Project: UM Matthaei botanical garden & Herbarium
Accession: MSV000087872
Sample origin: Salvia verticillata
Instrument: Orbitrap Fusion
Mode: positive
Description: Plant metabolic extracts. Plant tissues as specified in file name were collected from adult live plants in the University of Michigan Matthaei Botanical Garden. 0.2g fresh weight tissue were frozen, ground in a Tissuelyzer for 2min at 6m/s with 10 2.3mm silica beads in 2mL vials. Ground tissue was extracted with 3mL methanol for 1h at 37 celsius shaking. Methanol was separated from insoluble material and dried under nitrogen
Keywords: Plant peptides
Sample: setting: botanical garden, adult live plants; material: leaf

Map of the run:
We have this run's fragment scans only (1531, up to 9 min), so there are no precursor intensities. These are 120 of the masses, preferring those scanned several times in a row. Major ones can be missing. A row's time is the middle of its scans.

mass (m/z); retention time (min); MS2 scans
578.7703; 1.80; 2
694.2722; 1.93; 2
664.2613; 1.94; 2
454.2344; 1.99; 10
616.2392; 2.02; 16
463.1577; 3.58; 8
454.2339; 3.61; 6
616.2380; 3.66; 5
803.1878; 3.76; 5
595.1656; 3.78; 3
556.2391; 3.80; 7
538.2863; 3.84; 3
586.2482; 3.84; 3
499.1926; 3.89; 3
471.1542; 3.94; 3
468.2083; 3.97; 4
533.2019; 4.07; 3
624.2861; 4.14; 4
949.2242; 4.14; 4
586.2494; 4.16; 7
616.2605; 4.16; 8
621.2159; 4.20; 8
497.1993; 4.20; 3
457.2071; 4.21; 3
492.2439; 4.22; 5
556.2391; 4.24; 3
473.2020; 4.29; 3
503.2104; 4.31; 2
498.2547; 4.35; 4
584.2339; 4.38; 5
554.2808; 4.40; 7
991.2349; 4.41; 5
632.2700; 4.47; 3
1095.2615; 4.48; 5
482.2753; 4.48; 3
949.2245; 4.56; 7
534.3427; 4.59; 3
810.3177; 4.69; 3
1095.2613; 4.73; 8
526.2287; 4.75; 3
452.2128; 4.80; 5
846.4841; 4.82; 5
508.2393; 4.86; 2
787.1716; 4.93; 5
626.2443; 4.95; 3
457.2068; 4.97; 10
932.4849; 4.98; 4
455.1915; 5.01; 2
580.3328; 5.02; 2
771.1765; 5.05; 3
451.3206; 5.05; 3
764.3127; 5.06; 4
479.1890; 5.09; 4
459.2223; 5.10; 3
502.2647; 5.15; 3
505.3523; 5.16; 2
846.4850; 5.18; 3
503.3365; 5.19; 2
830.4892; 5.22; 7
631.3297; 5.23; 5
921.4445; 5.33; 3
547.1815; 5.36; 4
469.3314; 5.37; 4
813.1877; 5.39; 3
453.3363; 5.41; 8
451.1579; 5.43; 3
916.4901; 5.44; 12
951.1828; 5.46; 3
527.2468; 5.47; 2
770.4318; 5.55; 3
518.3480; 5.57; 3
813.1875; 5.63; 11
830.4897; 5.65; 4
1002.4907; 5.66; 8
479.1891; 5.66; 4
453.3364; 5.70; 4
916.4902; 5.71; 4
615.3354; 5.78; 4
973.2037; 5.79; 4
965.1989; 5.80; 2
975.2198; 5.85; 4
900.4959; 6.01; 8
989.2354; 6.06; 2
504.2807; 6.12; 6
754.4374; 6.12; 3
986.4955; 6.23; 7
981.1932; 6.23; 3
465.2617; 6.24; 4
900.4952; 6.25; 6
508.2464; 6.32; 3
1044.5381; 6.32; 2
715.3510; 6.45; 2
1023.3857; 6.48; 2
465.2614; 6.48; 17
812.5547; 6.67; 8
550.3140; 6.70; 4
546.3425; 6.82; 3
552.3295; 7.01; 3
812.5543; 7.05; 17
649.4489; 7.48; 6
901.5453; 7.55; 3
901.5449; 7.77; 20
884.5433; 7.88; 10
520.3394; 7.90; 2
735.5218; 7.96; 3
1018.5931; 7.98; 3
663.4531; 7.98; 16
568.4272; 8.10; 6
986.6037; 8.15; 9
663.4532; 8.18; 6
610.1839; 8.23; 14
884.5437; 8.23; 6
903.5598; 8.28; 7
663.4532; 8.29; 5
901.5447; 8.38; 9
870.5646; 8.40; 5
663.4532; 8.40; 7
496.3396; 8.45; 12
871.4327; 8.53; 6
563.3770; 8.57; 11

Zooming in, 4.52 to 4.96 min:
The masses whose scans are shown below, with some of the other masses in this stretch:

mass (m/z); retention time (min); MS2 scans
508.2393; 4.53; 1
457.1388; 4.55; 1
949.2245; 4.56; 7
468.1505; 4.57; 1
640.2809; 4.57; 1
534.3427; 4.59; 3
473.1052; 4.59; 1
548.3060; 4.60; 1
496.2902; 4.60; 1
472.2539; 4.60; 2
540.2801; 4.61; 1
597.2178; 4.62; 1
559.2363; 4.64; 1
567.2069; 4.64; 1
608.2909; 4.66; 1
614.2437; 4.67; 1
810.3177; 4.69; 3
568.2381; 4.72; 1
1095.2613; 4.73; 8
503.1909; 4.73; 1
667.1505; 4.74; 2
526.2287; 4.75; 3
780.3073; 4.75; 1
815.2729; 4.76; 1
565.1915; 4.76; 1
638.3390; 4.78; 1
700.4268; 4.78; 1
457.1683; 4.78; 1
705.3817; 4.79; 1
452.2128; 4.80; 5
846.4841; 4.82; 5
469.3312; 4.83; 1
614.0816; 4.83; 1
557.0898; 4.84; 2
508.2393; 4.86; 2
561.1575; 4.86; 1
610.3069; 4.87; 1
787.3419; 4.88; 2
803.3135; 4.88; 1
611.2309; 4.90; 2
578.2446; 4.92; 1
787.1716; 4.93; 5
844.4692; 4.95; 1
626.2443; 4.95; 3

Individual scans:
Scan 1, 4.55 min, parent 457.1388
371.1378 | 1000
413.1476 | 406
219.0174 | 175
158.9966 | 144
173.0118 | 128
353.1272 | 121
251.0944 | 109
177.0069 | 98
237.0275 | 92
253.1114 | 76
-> Precursor loses CO2 to 413.1476, C3H2O3 to 371.1378. Formula candidates: C18H25N4O8S+ 0.21.

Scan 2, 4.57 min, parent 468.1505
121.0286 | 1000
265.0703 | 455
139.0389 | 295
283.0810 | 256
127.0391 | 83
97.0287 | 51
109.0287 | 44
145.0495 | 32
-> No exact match. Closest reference: a known compound, COc1cc(C(=O)O)ccc1OC1OC(COC(=O)c2ccc(O)c(O)c2)C(O)C(O)C1O ([M+NH4]+ 484.1450), shifted by -15.9949 (-O). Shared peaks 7, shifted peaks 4. Ion C21H26NO11+, neutral C21H22O11. Most simply one oxygen fewer (a deoxy form), position undetermined.
Peak assignments:
  283.0810: C13H15O7+
  265.0703: C13H13O6+
  145.0495: C6H9O4+
  139.0389: C7H7O3+
  127.0391: C6H7O3+
  121.0286: C7H5O2+
  109.0287: C6H5O2+
  97.0287: C5H5O2+

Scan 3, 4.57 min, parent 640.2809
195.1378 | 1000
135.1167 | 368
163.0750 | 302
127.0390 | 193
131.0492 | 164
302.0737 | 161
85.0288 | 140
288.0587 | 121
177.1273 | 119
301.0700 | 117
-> Tentative composition C27H46NO16+.
Peak assignments:
  301.0700: C16H13O6+
  195.1378: C12H19O2+
  177.1273: C12H17O+
  163.0750: C10H11O2+
  135.1167: C10H15+
  131.0492: C9H7O+
  127.0390: C6H7O3+
  85.0288: C4H5O2+

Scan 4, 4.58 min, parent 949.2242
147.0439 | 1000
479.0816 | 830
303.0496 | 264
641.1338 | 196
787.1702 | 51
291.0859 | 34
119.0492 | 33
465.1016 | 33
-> Ion C42H45O25+, likely [M+H]+ of C42H44O25; structure open. Class: Flavonoids.
Peak assignments:
  787.1702: C36H35O20+
  641.1338: C27H29O18+
  479.0816: C21H19O13+
  303.0496: C15H11O7+
  147.0439: C9H7O2+

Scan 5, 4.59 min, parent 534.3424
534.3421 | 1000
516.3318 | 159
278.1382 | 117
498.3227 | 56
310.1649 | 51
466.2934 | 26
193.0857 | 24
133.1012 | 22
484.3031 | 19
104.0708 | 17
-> Tentative composition C30H48NO7+.
Peak assignments:
  534.3421: C30H48NO7+ (precursor)
  516.3318: C30H46NO6+ loss of H2O
  498.3227: C30H44NO5+ loss of 2 H2O
  466.2934: C29H40NO4+
  310.1649: C16H24NO5+
  278.1382: C15H20NO4+
  193.0857: C11H13O3+
  133.1012: C10H13+
  104.0708: C4H10NO2+

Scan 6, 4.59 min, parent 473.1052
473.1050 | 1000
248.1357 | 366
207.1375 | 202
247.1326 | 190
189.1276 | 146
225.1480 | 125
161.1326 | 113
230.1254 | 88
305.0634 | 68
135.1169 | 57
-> Elutes with scan 2, and the two masses fit one molecule, C21H22O11, as [M+NH4]+ there and [M+Na]+ here. The ion is then C21H22NaO11+.
Peak assignments:
  473.1050: C21H22NaO11+ (precursor)
  305.0634: C13H14NaO7+
  247.1326: C15H19O3+
  207.1375: C13H19O2+
  189.1276: C13H17O+
  161.1326: C12H17+
  135.1169: C10H15+

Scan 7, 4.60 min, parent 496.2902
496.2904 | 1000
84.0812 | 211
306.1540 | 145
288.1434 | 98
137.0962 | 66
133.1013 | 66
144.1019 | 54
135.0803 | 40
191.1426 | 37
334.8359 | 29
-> Composition C26H42NO8+; not identified further.
Peak assignments:
  496.2904: C26H42NO8+ (precursor)
  306.1540: C13H24NO7+
  288.1434: C13H22NO6+
  191.1426: C13H19O+
  144.1019: C7H14NO2+
  137.0962: C9H13O+
  135.0803: C9H11O+
  133.1013: C10H13+
  84.0812: C5H10N+

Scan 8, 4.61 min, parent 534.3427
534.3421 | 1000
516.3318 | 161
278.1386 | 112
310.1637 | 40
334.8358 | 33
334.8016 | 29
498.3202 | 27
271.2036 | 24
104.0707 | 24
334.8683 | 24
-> Tentative composition C30H48NO7+.
Peak assignments:
  534.3421: C30H48NO7+ (precursor)
  516.3318: C30H46NO6+ loss of H2O
  498.3202: C30H44NO5+ loss of 2 H2O
  310.1637: C16H24NO5+
  278.1386: C15H20NO4+
  104.0707: C4H10NO2+

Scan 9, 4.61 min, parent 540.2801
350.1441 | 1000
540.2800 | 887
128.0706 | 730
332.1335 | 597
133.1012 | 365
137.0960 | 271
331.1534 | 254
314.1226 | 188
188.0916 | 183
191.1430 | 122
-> Formula only (level 4): ion C27H42NO10+; adduct uncertain.
Peak assignments:
  540.2800: C27H42NO10+ (precursor)
  350.1441: C14H24NO9+
  332.1335: C14H22NO8+
  331.1534: C19H23O5+
  314.1226: C14H20NO7+
  191.1430: C13H19O+
  188.0916: C8H14NO4+
  137.0960: C9H13O+
  133.1012: C10H13+
  128.0706: C6H10NO2+

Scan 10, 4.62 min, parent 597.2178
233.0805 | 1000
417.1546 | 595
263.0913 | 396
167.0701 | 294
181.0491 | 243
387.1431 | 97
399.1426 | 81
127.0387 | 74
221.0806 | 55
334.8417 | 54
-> [M+H]+ of C28H36O14; a weak lead is COc1cc(C(=O)C2COC(c3cc(OC)c(OC4OC(CO)C(O)C(O)C4O)c(OC)c3)C2CO)cc(OC)c1O or something close to it. Class: Lignan glycosides.
Peak assignments:
  417.1546: C22H25O8+
  399.1426: C22H23O7+
  387.1431: C21H23O7+
  263.0913: C14H15O5+
  233.0805: C13H13O4+
  221.0806: C12H13O4+
  181.0491: C9H9O4+
  167.0701: C9H11O3+
  127.0387: C6H7O3+

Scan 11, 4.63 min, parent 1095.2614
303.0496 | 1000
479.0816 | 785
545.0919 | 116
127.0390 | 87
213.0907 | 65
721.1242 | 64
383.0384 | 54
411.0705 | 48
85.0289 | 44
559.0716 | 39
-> Tentative composition C51H51O27+.
Peak assignments:
  721.1242: C31H29O20+
  479.0816: C21H19O13+
  411.0705: C21H15O9+
  383.0384: C19H11O9+
  303.0496: C15H11O7+
  213.0907: C14H13O2+
  127.0390: C6H7O3+
  85.0289: C4H5O2+

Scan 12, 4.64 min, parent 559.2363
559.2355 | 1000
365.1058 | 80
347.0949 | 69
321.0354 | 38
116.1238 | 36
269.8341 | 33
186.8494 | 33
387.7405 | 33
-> Tentative composition C24H40NaO13+.

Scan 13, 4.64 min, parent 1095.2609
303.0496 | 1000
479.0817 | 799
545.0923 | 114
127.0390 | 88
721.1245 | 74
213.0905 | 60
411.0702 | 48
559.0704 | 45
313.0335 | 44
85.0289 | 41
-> Tentative composition C51H51O27+.
Peak assignments:
  721.1245: C31H29O20+
  479.0817: C21H19O13+
  411.0702: C21H15O9+
  313.0335: C16H9O7+
  303.0496: C15H11O7+
  213.0905: C14H13O2+
  127.0390: C6H7O3+
  85.0289: C4H5O2+

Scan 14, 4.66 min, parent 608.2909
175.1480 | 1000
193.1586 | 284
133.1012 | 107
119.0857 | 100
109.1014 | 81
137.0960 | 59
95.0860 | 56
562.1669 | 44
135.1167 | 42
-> Ion C27H46NO14+, likely [M+NH4]+ of C27H42O14; structure open.
Peak assignments:
  193.1586: C13H21O+
  175.1480: C13H19+
  137.0960: C9H13O+
  135.1167: C10H15+
  133.1012: C10H13+
  119.0857: C9H11+
  109.1014: C8H13+
  95.0860: C7H11+

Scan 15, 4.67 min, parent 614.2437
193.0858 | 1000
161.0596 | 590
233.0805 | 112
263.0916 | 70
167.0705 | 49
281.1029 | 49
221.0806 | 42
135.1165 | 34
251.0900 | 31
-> Elutes with scan 10, and together they fit one molecule, C28H36O14, as [M+H]+ there and [M+NH4]+ here. So this ion is probably C28H40NO14+.
Peak assignments:
  281.1029: C14H17O6+
  263.0916: C14H15O5+
  233.0805: C13H13O4+
  221.0806: C12H13O4+
  193.0858: C11H13O3+
  167.0705: C9H11O3+
  161.0596: C10H9O2+
Possible structures for C28H36O14 [M+NH4]+ (probability):
  COc1cc(C2OCC3C(c4cc(OC)c(OC5OC(CO)C(O)C(O)C5O)c(OC)c4)OCC23O)cc(OC)c1O (in silico), p=9%
  COc1cc(C2OCC3(O)C(c4cc(OC)c(OC5OC(CO)C(O)C(O)C5O)c(OC)c4)OCC23)cc(OC)c1O (in silico), p=7%
  none of these, p=84%

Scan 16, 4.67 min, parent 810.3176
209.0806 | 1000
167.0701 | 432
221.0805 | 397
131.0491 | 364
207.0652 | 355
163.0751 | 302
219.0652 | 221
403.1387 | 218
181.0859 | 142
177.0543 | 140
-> Ion C38H52NO18+, likely [M+NH4]+ of C38H48O18; structure open. Class: Lignan glycosides.
Peak assignments:
  403.1387: C21H23O8+
  221.0805: C12H13O4+
  219.0652: C12H11O4+
  209.0806: C11H13O4+
  207.0652: C11H11O4+
  181.0859: C10H13O3+
  177.0543: C10H9O3+
  167.0701: C9H11O3+
  163.0751: C10H11O2+
  131.0491: C9H7O+

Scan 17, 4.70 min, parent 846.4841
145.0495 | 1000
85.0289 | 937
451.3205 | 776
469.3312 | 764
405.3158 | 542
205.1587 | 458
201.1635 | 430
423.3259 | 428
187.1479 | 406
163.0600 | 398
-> Ion C42H72NO16+, likely [M+NH4]+ of C42H68O16; structure open. Class: Prenol lipids.
Peak assignments:
  469.3312: C30H45O4+
  451.3205: C30H43O3+
  423.3259: C29H43O2+
  405.3158: C29H41O+
  205.1587: C14H21O+
  201.1635: C15H21+
  187.1479: C14H19+
  163.0600: C6H11O5+
  145.0495: C6H9O4+
  85.0289: C4H5O2+

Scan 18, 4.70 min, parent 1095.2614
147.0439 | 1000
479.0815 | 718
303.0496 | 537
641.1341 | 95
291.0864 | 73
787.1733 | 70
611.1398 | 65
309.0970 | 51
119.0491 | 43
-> Ion C51H51O27+, likely [M+H]+ of C51H50O27; structure open. Class: Flavonoids.
Peak assignments:
  641.1341: C27H29O18+
  611.1398: C30H27O14+
  479.0815: C21H19O13+
  309.0970: C15H17O7+
  303.0496: C15H11O7+
  291.0864: C15H15O6+
  147.0439: C9H7O2+
  119.0491: C8H7O+

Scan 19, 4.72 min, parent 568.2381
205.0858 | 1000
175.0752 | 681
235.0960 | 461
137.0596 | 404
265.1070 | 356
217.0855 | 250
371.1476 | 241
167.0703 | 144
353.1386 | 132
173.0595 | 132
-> [M+NH4]+ of C27H34O12; a weak lead is Isoeucommin A, COc1cc(C2OCC3C(c4cc(OC)c(O)c(OC)c4)OCC23)ccc1OC1OC(CO)C(O)C(O)C1O or something close to it. Class: Lignan glycosides.
Peak assignments:
  371.1476: C21H23O6+
  265.1070: C14H17O5+
  235.0960: C13H15O4+
  217.0855: C13H13O3+
  205.0858: C12H13O3+
  175.0752: C11H11O2+
  173.0595: C11H9O2+
  167.0703: C9H11O3+
  137.0596: C8H9O2+
Possible structures for C27H34O12 [M+NH4]+ (probability):
  Isoeucommin A, COc1cc(C2OCC3C(c4cc(OC)c(O)c(OC)c4)OCC23)ccc1OC1OC(CO)C(O)C(O)C1O, p=26%
  Eucommin A, COc1cc(C2OCC3C(c4cc(OC)c(OC5OC(CO)C(O)C(O)C5O)c(OC)c4)OCC23)ccc1O, p=11%
  none of these, p=63%

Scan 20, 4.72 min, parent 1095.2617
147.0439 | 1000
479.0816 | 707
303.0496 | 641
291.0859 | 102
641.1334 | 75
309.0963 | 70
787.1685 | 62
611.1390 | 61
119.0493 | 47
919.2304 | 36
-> Ion C51H51O27+, likely [M+H]+ of C51H50O27; structure open. Class: Flavonoids.
Peak assignments:
  787.1685: C36H35O20+
  641.1334: C27H29O18+
  611.1390: C30H27O14+
  479.0816: C21H19O13+
  309.0963: C15H17O7+
  303.0496: C15H11O7+
  291.0859: C15H15O6+
  147.0439: C9H7O2+
  119.0493: C8H7O+

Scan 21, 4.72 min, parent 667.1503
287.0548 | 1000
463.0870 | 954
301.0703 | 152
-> Composition C29H31O18+; not identified further.
Peak assignments:
  463.0870: C21H19O12+
  301.0703: C16H13O6+
  287.0548: C15H11O6+

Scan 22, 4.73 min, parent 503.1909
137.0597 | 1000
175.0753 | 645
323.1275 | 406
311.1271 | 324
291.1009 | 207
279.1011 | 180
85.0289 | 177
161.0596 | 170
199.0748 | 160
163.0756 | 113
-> Composition C26H31O10+; not identified further.
Peak assignments:
  323.1275: C20H19O4+
  311.1271: C19H19O4+
  291.1009: C19H15O3+
  279.1011: C18H15O3+
  199.0748: C13H11O2+
  175.0753: C11H11O2+
  163.0756: C10H11O2+
  161.0596: C10H9O2+
  137.0597: C8H9O2+
  85.0289: C4H5O2+

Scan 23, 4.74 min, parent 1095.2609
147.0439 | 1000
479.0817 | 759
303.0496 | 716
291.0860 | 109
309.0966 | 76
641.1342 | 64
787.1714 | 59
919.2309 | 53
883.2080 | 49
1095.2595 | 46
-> Ion C51H51O27+, likely [M+H]+ of C51H50O27; structure open. Class: Flavonoids.
Peak assignments:
  1095.2595: C51H51O27+ (precursor)
  919.2309: C45H43O21+
  883.2080: C45H39O19+
  787.1714: C36H35O20+
  641.1342: C27H29O18+
  479.0817: C21H19O13+
  309.0966: C15H17O7+
  303.0496: C15H11O7+
  291.0860: C15H15O6+
  147.0439: C9H7O2+

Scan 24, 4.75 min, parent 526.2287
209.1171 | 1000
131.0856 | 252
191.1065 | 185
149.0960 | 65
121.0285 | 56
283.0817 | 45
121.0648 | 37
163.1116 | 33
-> Ion C25H36NO11+, likely [M+NH4]+ of C25H32O11; structure open. Class: Fatty Acyls.
Peak assignments:
  283.0817: C13H15O7+
  209.1171: C12H17O3+
  191.1065: C12H15O2+
  149.0960: C10H13O+
  131.0856: C10H11+
  121.0285: C7H5O2+

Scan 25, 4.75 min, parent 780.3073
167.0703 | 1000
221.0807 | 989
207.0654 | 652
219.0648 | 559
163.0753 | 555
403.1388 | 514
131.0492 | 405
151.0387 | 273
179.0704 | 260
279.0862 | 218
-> Ion C37H50NO17+, likely [M+NH4]+ of C37H46O17; structure open. Class: Lignan glycosides.
Peak assignments:
  403.1388: C21H23O8+
  279.0862: C14H15O6+
  221.0807: C12H13O4+
  219.0648: C12H11O4+
  207.0654: C11H11O4+
  179.0704: C10H11O3+
  167.0703: C9H11O3+
  163.0753: C10H11O2+
  151.0387: C8H7O3+
  131.0492: C9H7O+

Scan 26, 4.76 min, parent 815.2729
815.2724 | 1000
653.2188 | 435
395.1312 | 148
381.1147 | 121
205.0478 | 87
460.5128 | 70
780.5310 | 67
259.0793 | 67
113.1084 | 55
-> Comes out with scan 16, and the two masses fit one molecule, C38H48O18, as [M+NH4]+ there and [M+Na]+ here. That would make the ion C38H48NaO18+.
Peak assignments:
  815.2724: C38H48NaO18+ (precursor)
  653.2188: C32H38NaO13+
  395.1312: C17H24NaO9+
  381.1147: C16H22NaO9+
  259.0793: C9H16NaO7+
  205.0478: C9H10NaO4+
Possible structures for C38H48O18 [M+Na]+ (probability):
  COc1ccc(-c2oc3c(CC=C(C)C)c(OC4OC(CO)C(O)C(O)C4O)ccc3c(=O)c2OC2OC(C)C(O)C(O)C2OC2OCC(O)C(O)C2O)cc1, p=11%
  COc1ccc(-c2oc3c(CC=C(C)C)c(OC4OC(CO)C(O)C(O)C4O)ccc3c(=O)c2OC2OCC(O)C(O)C2OC2OC(C)C(O)C(O)C2O)cc1, p=4%
  none of these, p=85%

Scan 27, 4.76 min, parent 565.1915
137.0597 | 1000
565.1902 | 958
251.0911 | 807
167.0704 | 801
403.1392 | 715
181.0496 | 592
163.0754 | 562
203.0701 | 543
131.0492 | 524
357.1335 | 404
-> Composition C27H33O13+; not identified further. Class: Lignan glycosides.
Peak assignments:
  565.1902: C27H33O13+ (precursor)
  403.1392: C21H23O8+
  357.1335: C20H21O6+
  251.0911: C13H15O5+
  203.0701: C12H11O3+
  181.0496: C9H9O4+
  167.0704: C9H11O3+
  163.0754: C10H11O2+
  137.0597: C8H9O2+
  131.0492: C9H7O+

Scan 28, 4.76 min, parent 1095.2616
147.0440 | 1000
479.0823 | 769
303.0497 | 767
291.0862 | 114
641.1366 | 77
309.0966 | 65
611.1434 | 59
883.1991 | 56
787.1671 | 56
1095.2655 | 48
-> Ion C51H51O27+, likely [M+H]+ of C51H50O27; structure open. Class: Flavonoids.
Peak assignments:
  1095.2655: C51H51O27+ (precursor)
  641.1366: C27H29O18+
  611.1434: C23H31O19+
  479.0823: C21H19O13+
  309.0966: C15H17O7+
  303.0497: C15H11O7+
  291.0862: C15H15O6+
  147.0440: C9H7O2+

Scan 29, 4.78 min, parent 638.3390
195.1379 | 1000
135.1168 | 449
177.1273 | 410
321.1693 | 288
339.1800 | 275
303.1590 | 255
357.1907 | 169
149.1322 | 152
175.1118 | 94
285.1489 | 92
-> Formula candidates: C29H52NO14+ 0.80. If C29H52NO14+: peaks explained: 357.1907 C18H29O7+, 339.1800 C18H27O6+, 321.1693 C18H25O5+, 303.1590 C18H23O4+, 285.1489 C18H21O3+, 195.1379 C12H19O2+, 177.1273 C12H17O+, 175.1118 C12H15O+, 149.1322 C11H17+, 135.1168 C10H15+.

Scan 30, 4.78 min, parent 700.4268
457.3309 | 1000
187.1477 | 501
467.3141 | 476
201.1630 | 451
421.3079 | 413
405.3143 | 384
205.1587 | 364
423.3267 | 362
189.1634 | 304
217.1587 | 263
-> Likely CC1(C)CCC2(C(=O)OC3OC(CO)C(O)C(O)C3O)CCC3(C)C(=CCC4C5(C)CC(O)C(O)C(C)(CO)C5C(O)CC43C)C2C1O or a close isomer (C36H58O12, [M+NH4]+). Class: Prenol lipids.
Peak assignments:
  457.3309: C29H45O4+
  217.1587: C15H21O+
  205.1587: C14H21O+
  201.1630: C15H21+
  189.1634: C14H21+
  187.1477: C14H19+

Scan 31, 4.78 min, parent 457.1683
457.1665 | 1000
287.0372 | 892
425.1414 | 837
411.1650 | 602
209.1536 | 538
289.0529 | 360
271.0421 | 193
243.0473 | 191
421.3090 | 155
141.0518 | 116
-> Precursor loses CH4O to 425.1414.

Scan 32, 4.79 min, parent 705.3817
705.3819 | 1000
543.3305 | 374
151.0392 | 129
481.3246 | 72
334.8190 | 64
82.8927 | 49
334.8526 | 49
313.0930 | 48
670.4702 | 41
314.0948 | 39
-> Elutes with scan 30, and the two masses fit one molecule, C36H58O12, as [M+NH4]+ there and [M+Na]+ here. That would make the ion C36H58NaO12+.
Peak assignments:
  705.3819: C36H58NaO12+ (precursor)
  314.0948: C21H14O3+•
  313.0930: C14H17O8+
  151.0392: C8H7O3+

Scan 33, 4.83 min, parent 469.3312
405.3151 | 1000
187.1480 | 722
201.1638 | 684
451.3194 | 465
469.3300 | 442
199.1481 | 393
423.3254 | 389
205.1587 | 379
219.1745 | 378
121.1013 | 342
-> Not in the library, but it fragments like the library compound (C=C(C)C1CCC2(C(=O)O)CCC3(C)C(CCC4C5(C)CCC(=O)C(C)(C)C5C(O)CC43C)C12) offset by -2.0157 = -H2. 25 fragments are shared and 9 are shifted. That gives C30H44O4 ([M+H]+). Reads as two fewer hydrogens (one more ring or double bond). Treat the relationship as a lead only.
Peak assignments:
  469.3300: C30H45O4+ (precursor)
  451.3194: C30H43O3+ loss of H2O
  405.3151: C29H41O+ loss of CH2O2 + H2O
  219.1745: C15H23O+
  205.1587: C14H21O+
  201.1638: C15H21+
  199.1481: C15H19+
  187.1480: C14H19+
  121.1013: C9H13+

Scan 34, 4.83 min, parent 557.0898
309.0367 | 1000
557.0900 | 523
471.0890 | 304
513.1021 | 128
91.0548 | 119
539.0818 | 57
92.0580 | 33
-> Likely Luteolin 7-O-(6''-malonylglucoside), O=C(O)CC(=O)OCC1OC(Oc2cc(O)c3c(=O)cc(-c4ccc(O)c(O)c4)oc3c2)C(O)C(O)C1O or a close isomer (C24H22O14, [M+Na]+).
Peak assignments:
  557.0900: C24H22NaO14+ (precursor)
  539.0818: C24H20NaO13+ loss of H2O
  513.1021: C23H22NaO12+ loss of CO2
  471.0890: C21H20NaO11+ loss of C3H2O3
  309.0367: C15H10NaO6+
  91.0548: C7H7+
Possible structures for C24H22O14 [M+Na]+ (probability):
  Luteolin 7-O-(6''-malonylglucoside), O=C(O)CC(=O)OCC1OC(Oc2cc(O)c3c(=O)cc(-c4ccc(O)c(O)c4)oc3c2)C(O)C(O)C1O, p=18%
  none of these, p=82%

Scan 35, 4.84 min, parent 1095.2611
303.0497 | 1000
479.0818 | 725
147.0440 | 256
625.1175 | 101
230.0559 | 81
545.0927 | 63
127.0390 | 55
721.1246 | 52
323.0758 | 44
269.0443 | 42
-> Tentative composition C51H51O27+.
Peak assignments:
  721.1246: C31H29O20+
  625.1175: C30H25O15+
  479.0818: C21H19O13+
  323.0758: C15H15O8+
  303.0497: C15H11O7+
  269.0443: C15H9O5+
  147.0440: C9H7O2+
  127.0390: C6H7O3+

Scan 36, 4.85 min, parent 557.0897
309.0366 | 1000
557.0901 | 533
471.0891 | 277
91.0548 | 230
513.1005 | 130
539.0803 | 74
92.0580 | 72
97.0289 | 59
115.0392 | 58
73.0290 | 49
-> Likely Luteolin 7-O-(6''-malonylglucoside), O=C(O)CC(=O)OCC1OC(Oc2cc(O)c3c(=O)cc(-c4ccc(O)c(O)c4)oc3c2)C(O)C(O)C1O or a close isomer (C24H22O14, [M+Na]+).
Peak assignments:
  557.0901: C24H22NaO14+ (precursor)
  539.0803: C24H20NaO13+ loss of H2O
  513.1005: C23H22NaO12+ loss of CO2
  471.0891: C21H20NaO11+ loss of C3H2O3
  309.0366: C15H10NaO6+
  115.0392: C5H7O3+
  97.0289: C5H5O2+
  91.0548: C7H7+
  73.0290: C3H5O2+
Possible structures for C24H22O14 [M+Na]+ (probability):
  Luteolin 7-O-(6''-malonylglucoside), O=C(O)CC(=O)OCC1OC(Oc2cc(O)c3c(=O)cc(-c4ccc(O)c(O)c4)oc3c2)C(O)C(O)C1O, p=18%
  none of these, p=82%

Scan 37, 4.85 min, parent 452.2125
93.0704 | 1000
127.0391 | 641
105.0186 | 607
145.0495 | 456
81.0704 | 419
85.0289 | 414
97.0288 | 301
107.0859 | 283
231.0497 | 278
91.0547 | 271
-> Ion C19H34NO11+, likely [M+NH4]+ of C19H30O11; structure open.
Peak assignments:
  231.0497: C9H11O7+
  145.0495: C6H9O4+
  127.0391: C6H7O3+
  107.0859: C8H11+
  105.0186: C3H5O4+
  97.0288: C5H5O2+
  93.0704: C7H9+
  91.0547: C7H7+
  85.0289: C4H5O2+
  81.0704: C6H9+

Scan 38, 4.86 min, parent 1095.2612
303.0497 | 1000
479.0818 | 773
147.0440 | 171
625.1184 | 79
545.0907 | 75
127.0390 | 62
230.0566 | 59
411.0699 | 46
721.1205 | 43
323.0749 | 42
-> Tentative composition C51H51O27+.
Peak assignments:
  721.1205: C38H25O15+
  625.1184: C30H25O15+
  479.0818: C21H19O13+
  411.0699: C21H15O9+
  323.0749: C15H15O8+
  303.0497: C15H11O7+
  147.0440: C9H7O2+
  127.0390: C6H7O3+

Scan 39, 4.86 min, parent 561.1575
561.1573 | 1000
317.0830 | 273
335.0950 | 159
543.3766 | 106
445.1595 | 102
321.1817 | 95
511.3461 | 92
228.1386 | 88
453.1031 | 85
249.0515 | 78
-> Tentative composition C25H30NaO13+.
Peak assignments:
  561.1573: C25H30NaO13+ (precursor)
  453.1031: C20H21O12+
  335.0950: C11H20NaO10+
  321.1817: C20H26NaO2+
  317.0830: C11H18NaO9+
  249.0515: C14H10NaO3+

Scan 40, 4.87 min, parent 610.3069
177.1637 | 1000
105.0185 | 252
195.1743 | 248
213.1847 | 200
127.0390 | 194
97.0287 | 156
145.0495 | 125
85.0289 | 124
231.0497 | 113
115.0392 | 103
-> Ion C27H48NO14+, likely [M+NH4]+ of C27H44O14; structure open.
Peak assignments:
  231.0497: C9H11O7+
  213.1847: C13H25O2+
  195.1743: C13H23O+
  177.1637: C13H21+
  145.0495: C6H9O4+
  127.0390: C6H7O3+
  115.0392: C5H7O3+
  105.0185: C3H5O4+
  97.0287: C5H5O2+
  85.0289: C4H5O2+

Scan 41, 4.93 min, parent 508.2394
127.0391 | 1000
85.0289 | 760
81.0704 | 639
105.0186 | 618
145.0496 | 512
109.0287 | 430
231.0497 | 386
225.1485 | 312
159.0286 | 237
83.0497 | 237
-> Ion C22H38NO12+, likely [M+NH4]+ of C22H34O12; structure open.
Peak assignments:
  231.0497: C9H11O7+
  225.1485: C13H21O3+
  159.0286: C6H7O5+
  145.0496: C6H9O4+
  127.0391: C6H7O3+
  109.0287: C6H5O2+
  105.0186: C3H5O4+
  85.0289: C4H5O2+
  83.0497: C5H7O+
  81.0704: C6H9+

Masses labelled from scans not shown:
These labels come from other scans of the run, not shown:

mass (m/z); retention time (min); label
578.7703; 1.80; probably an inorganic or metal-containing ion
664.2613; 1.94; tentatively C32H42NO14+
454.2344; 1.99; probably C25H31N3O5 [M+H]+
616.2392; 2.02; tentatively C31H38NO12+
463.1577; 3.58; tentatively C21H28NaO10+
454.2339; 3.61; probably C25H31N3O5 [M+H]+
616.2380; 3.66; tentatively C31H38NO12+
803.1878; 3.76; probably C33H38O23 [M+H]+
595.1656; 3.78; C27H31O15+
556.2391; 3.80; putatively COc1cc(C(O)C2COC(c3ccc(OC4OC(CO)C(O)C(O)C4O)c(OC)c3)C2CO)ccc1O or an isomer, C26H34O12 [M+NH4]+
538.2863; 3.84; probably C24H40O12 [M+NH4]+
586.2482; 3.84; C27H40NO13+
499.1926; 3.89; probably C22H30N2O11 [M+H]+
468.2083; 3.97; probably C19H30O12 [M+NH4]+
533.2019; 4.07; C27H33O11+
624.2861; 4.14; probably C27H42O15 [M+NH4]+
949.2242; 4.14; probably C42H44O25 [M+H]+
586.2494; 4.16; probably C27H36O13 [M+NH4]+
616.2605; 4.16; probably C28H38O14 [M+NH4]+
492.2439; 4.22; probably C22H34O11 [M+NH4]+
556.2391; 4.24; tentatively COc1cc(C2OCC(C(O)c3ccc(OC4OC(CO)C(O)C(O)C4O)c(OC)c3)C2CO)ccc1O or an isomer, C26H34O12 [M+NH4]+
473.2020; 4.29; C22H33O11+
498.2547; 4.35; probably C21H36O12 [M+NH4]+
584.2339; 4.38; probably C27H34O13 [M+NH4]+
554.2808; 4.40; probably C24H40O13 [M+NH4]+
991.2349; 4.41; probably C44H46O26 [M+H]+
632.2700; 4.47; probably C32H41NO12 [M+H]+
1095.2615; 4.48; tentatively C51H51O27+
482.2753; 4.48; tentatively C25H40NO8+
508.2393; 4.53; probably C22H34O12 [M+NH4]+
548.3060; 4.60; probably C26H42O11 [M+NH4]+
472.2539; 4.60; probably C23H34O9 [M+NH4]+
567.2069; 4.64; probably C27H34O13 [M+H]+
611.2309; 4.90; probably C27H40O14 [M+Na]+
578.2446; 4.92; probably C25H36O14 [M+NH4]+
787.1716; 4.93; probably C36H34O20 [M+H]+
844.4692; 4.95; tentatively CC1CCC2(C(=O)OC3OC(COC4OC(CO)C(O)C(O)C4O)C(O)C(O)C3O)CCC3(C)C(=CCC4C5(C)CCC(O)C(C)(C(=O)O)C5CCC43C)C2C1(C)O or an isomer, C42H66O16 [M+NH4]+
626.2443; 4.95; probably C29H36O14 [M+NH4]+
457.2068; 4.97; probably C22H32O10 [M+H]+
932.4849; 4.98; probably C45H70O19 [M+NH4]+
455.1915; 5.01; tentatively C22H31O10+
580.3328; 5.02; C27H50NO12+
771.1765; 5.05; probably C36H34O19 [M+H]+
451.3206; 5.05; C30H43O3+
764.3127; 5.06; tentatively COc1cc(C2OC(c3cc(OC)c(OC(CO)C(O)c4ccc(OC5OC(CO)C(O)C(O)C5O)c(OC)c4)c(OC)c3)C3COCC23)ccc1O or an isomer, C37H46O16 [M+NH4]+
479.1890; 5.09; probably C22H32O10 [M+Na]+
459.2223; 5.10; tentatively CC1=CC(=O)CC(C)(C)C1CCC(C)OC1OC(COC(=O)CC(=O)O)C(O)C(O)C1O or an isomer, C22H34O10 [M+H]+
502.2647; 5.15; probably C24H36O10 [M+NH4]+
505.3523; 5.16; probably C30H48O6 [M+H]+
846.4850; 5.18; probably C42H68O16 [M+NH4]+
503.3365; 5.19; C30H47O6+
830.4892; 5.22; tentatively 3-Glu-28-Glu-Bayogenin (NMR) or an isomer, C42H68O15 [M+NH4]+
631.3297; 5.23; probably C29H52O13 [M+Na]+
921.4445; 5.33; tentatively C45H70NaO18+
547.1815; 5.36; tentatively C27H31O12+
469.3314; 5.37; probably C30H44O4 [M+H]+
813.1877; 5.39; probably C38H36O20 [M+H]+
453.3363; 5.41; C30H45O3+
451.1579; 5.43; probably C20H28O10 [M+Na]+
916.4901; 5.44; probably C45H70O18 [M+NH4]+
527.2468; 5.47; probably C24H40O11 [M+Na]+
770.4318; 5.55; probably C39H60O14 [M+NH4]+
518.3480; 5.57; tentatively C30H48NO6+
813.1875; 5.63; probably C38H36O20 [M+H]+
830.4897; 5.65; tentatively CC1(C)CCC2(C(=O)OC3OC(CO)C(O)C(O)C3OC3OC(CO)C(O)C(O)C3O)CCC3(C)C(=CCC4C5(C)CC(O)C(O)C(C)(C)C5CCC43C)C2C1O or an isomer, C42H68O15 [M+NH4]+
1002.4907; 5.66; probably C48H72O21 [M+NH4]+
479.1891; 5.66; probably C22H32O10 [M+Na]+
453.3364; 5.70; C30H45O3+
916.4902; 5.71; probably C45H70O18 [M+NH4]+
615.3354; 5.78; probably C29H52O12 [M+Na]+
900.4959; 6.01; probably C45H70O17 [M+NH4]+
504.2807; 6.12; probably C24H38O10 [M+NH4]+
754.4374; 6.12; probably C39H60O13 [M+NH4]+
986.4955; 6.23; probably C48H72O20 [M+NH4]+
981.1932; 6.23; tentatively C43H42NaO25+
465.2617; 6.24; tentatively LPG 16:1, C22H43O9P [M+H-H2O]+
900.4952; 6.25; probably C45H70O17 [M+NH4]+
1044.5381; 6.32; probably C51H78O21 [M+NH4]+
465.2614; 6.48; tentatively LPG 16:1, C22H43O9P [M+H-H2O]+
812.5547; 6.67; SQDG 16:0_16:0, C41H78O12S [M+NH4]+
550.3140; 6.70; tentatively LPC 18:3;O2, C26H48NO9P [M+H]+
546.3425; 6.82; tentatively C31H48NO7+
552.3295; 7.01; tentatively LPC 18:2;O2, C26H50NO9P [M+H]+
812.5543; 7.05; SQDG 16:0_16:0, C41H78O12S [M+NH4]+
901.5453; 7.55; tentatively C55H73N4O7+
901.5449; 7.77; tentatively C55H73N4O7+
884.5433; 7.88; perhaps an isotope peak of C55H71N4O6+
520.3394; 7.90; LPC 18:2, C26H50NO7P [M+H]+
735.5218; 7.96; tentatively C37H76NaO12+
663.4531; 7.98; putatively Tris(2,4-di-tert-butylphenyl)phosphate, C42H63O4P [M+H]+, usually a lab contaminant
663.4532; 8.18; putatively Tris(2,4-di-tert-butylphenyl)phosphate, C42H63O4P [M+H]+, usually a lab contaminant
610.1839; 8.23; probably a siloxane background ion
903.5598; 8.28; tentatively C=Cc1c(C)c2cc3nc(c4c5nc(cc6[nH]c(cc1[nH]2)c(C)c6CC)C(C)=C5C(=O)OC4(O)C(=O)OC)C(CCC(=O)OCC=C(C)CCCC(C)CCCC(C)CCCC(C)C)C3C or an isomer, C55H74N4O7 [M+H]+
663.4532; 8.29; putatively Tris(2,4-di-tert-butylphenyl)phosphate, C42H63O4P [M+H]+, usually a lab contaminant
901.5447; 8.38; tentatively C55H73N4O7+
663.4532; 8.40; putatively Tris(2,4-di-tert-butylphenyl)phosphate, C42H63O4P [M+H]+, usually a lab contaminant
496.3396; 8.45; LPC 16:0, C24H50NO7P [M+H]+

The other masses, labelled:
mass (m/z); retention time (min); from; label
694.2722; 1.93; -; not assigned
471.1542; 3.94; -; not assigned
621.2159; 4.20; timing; probably [M+Na]+ of the molecule that gives 616.2605 (C28H38O14)
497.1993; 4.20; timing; probably [M+Na]+ of the molecule that gives 492.2439 (C22H34O11)
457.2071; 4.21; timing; probably [M+H-H2O]+ of the molecule that gives 492.2439 (C22H34O11)
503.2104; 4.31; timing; probably [M+Na]+ of the molecule that gives 498.2547 (C21H36O12)
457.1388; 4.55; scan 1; not assigned
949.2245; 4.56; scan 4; probably C42H44O25 [M+H]+
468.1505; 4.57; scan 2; probably C21H22O11 [M+NH4]+
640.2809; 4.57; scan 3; tentatively C27H46NO16+
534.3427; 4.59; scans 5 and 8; tentatively C30H48NO7+
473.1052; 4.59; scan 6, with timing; probably [M+Na]+ of the molecule that gives 468.1505 (C21H22O11)
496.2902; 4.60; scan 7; C26H42NO8+
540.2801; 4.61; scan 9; C27H42NO10+
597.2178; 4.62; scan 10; tentatively COc1cc(C(=O)C2COC(c3cc(OC)c(OC4OC(CO)C(O)C(O)C4O)c(OC)c3)C2CO)cc(OC)c1O or an isomer, C28H36O14 [M+H]+
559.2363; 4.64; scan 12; tentatively C24H40NaO13+
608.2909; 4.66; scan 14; probably C27H42O14 [M+NH4]+
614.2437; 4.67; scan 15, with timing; probably [M+NH4]+ of the molecule that gives 597.2178 (C28H36O14)
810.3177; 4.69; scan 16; probably C38H48O18 [M+NH4]+
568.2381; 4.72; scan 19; tentatively Isoeucommin A or an isomer, C27H34O12 [M+NH4]+
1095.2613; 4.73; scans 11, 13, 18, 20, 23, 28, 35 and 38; probably C51H50O27 [M+H]+
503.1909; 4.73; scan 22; C26H31O10+
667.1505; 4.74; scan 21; C29H31O18+
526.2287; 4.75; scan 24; probably C25H32O11 [M+NH4]+
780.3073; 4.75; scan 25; probably C37H46O17 [M+NH4]+
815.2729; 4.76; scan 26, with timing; probably [M+Na]+ of the molecule that gives 810.3177 (C38H48O18)
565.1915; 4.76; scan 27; C27H33O13+
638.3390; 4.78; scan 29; not assigned
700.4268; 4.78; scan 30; likely CC1(C)CCC2(C(=O)OC3OC(CO)C(O)C(O)C3O)CCC3(C)C(=CCC4C5(C)CC(O)C(O)C(C)(CO)C5C(O)CC43C)C2C1O or an isomer, C36H58O12 [M+NH4]+
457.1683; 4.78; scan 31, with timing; probably [M+Na]+ of the molecule that gives 452.2128 (C19H30O11)
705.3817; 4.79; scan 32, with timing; probably [M+Na]+ of the molecule that gives 700.4268 (C36H58O12)
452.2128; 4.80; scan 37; probably C19H30O11 [M+NH4]+
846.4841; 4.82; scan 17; probably C42H68O16 [M+NH4]+
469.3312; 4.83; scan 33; probably C30H44O4 [M+H]+
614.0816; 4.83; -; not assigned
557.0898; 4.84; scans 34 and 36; likely Luteolin 7-O-(6''-malonylglucoside) or an isomer, C24H22O14 [M+Na]+
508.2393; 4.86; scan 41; probably C22H34O12 [M+NH4]+
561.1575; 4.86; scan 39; tentatively C25H30NaO13+
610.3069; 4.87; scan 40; probably C27H44O14 [M+NH4]+
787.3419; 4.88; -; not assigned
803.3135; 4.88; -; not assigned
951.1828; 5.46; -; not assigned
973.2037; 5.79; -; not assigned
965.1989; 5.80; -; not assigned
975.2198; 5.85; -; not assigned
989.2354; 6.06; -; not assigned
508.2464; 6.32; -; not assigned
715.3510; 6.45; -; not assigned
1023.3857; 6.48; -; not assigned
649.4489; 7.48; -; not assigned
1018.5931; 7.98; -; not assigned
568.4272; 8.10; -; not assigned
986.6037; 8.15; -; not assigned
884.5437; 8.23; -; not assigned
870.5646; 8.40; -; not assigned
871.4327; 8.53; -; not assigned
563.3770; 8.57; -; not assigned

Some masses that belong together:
- At 4.16 min, 2 masses probably come from one molecule, C28H38O14: 616.2605 [M+NH4]+ and 621.2159 [M+Na]+.
- At 4.22 min, 3 masses probably come from one molecule, C22H34O11: 492.2439 [M+NH4]+, 497.1993 [M+Na]+ and 457.2071 [M+H-H2O]+.
- At 4.35 min, 2 masses probably come from one molecule, C21H36O12: 498.2547 [M+NH4]+ and 503.2104 [M+Na]+.
- At 4.57 min, 2 masses probably come from one molecule, C21H22O11: 468.1505 [M+NH4]+ and 473.1052 [M+Na]+.
- At 4.62 min, 2 masses probably come from one molecule, tentatively COc1cc(C(=O)C2COC(c3cc(OC)c(OC4OC(CO)C(O)C(O)C4O)c(OC)c3)C2CO)cc(OC)c1O or an isomer (C28H36O14): 597.2178 [M+H]+ and 614.2437 [M+NH4]+.
- At 4.69 min, 2 masses probably come from one molecule, C38H48O18: 810.3177 [M+NH4]+ and 815.2729 [M+Na]+.
- At 4.78 min, 2 masses probably come from one molecule, likely CC1(C)CCC2(C(=O)OC3OC(CO)C(O)C(O)C3O)CCC3(C)C(=CCC4C5(C)CC(O)C(O)C(C)(CO)C5C(O)CC43C)C2C1O or an isomer (C36H58O12): 700.4268 [M+NH4]+ and 705.3817 [M+Na]+.
- At 4.80 min, 2 masses probably come from one molecule, C19H30O11: 452.2128 [M+NH4]+ and 457.1683 [M+Na]+.